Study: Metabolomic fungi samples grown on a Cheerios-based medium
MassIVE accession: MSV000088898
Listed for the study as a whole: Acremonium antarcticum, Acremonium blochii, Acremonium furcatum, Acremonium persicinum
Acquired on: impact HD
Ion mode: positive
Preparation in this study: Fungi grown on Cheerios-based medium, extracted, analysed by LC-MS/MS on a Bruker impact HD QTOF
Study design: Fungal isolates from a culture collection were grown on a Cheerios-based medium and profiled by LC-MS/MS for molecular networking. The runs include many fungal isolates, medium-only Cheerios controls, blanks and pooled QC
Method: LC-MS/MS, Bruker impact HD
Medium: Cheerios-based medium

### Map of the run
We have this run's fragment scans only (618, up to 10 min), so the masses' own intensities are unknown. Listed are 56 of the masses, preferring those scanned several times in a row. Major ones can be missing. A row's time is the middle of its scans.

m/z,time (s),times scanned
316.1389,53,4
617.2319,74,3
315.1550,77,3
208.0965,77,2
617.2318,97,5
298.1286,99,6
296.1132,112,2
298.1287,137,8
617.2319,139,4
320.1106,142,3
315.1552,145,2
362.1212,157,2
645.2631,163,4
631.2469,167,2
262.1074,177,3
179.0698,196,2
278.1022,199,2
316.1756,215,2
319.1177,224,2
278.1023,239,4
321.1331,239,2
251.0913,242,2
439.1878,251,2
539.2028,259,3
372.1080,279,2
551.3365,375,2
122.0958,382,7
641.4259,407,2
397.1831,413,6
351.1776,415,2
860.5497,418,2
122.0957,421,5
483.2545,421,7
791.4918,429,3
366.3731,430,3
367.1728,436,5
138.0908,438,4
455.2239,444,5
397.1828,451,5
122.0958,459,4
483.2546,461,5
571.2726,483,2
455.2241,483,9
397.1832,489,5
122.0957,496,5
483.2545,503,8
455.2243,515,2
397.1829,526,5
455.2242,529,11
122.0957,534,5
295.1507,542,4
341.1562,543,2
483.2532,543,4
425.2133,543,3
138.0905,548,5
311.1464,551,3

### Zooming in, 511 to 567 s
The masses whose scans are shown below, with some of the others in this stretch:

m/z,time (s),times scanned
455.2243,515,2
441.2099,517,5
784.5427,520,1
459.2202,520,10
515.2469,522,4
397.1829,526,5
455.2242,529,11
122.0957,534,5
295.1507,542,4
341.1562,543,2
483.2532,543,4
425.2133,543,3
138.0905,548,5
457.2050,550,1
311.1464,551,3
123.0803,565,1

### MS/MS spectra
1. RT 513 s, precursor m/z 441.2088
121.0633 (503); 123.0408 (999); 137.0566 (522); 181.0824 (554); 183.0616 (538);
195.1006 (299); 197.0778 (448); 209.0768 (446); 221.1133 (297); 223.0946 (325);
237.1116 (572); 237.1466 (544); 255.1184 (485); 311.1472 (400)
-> C20H34NaO9+; most likely C20H34O9 as [M+Na]+. No structure assigned. A better scan would help confirm this. Estimated probability 0.79.
Peak assignments:
- 255.1184: C11H20NaO5+ (C9H14O4 lost)
- 237.1116: C13H17O4+
- 221.1133: C11H18NaO3+
- 197.0778: C8H14NaO4+
- 195.1006: C11H15O3+
- 183.0616: C7H12NaO4+
- 181.0824: C8H14NaO3+
- 137.0566: C6H10NaO2+

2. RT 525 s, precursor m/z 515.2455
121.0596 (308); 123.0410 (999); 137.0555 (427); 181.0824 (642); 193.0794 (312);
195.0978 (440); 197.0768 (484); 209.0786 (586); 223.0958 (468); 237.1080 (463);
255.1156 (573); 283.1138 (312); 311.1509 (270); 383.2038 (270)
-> Tentative composition C23H40NaO11+. A better scan would help confirm this. Estimated probability 0.63.
Peak assignments:
- 383.2038: C18H32NaO7+ (C5H8O4 lost)
- 283.1138: C12H20NaO6+
- 237.1080: C11H18NaO4+
- 223.0958: C12H15O4+
- 197.0768: C8H14NaO4+
- 195.0978: C9H16NaO3+
- 181.0824: C8H14NaO3+

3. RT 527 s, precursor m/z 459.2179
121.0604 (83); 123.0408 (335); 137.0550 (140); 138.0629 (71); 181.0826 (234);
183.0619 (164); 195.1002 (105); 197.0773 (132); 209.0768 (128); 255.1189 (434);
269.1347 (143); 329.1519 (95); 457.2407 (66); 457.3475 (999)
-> Likely magnesium adduct ion: MgC16H38N3O8Cl+. Estimated probability 0.85.

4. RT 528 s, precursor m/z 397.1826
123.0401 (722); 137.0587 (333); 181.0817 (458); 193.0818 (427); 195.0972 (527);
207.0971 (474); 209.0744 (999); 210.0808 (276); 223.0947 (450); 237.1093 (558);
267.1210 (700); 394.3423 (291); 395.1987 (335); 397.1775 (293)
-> Tentative composition C20H29O8+. A better scan would help confirm this. Some main peaks are unassigned, so the spectrum may be mixed.

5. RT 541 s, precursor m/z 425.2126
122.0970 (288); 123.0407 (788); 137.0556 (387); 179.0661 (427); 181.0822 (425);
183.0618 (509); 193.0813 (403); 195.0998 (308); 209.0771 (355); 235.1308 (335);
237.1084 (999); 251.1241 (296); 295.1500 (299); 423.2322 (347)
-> C20H34NaO8+; most likely C20H34O8 as [M+Na]+. No structure assigned. Estimated probability 0.88.
Peak assignments:
- 295.1500: C14H24NaO5+ (C6H10O3 lost)
- 251.1241: C12H20NaO4+ (C8H14O4 lost)
- 237.1084: C11H18NaO4+ (C9H16O4 lost)
- 183.0618: C7H12NaO4+
- 181.0822: C8H14NaO3+
- 179.0661: C8H12NaO3+

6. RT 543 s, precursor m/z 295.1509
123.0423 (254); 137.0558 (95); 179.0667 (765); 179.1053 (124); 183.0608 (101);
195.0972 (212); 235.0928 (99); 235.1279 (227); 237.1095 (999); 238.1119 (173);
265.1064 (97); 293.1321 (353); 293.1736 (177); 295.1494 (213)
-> Tentative composition C14H24NaO5+. Estimated probability 0.80.
Peak assignments:
- 295.1494: C14H24NaO5+ (precursor)
- 237.1095: C11H18NaO4+ (C3H6O lost)
- 235.0928: C11H16NaO4+ (C3H8O lost)
- 195.0972: C9H16NaO3+ (C5H8O2 lost)
- 179.0667: C8H12NaO3+ (C6H12O2 lost)
- 137.0558: C6H10NaO2+ (C8H14O3 lost)
Chance of each structure for C14H24O5 [M+Na]+:
- 0.16 1,2-bis[(4S)-2,2-dimethyl-1,3-dioxolan-4-yl]but-3-en-2-ol, C=CC(O)(CC1COC(C)(C)O1)C1COC(C)(C)O1
- 0.84 other

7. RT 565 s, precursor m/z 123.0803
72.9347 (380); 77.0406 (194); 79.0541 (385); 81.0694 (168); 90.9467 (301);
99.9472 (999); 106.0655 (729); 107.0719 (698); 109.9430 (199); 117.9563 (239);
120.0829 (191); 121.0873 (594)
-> Tentative composition C8H11O+.

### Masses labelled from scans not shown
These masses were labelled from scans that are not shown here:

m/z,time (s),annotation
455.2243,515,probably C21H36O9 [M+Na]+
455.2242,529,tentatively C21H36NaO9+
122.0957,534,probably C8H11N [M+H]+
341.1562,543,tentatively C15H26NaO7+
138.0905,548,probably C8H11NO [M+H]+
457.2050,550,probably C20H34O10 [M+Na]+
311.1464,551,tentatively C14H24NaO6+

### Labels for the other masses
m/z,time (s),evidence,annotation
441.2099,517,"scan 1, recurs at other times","probably C20H34O9 [M+Na]+ (perhaps background, or a peak's tail)"
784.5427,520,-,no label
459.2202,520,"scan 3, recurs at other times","probably a magnesium adduct ion (perhaps background, or a peak's tail)"
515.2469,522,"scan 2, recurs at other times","tentatively C23H40NaO11+ (perhaps background, or a peak's tail)"
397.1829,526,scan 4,tentatively C20H29O8+ (the spectrum may be mixed)
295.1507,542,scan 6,tentatively C14H24NaO5+
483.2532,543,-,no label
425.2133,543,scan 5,probably C20H34O8 [M+Na]+
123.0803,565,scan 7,tentatively C8H11O+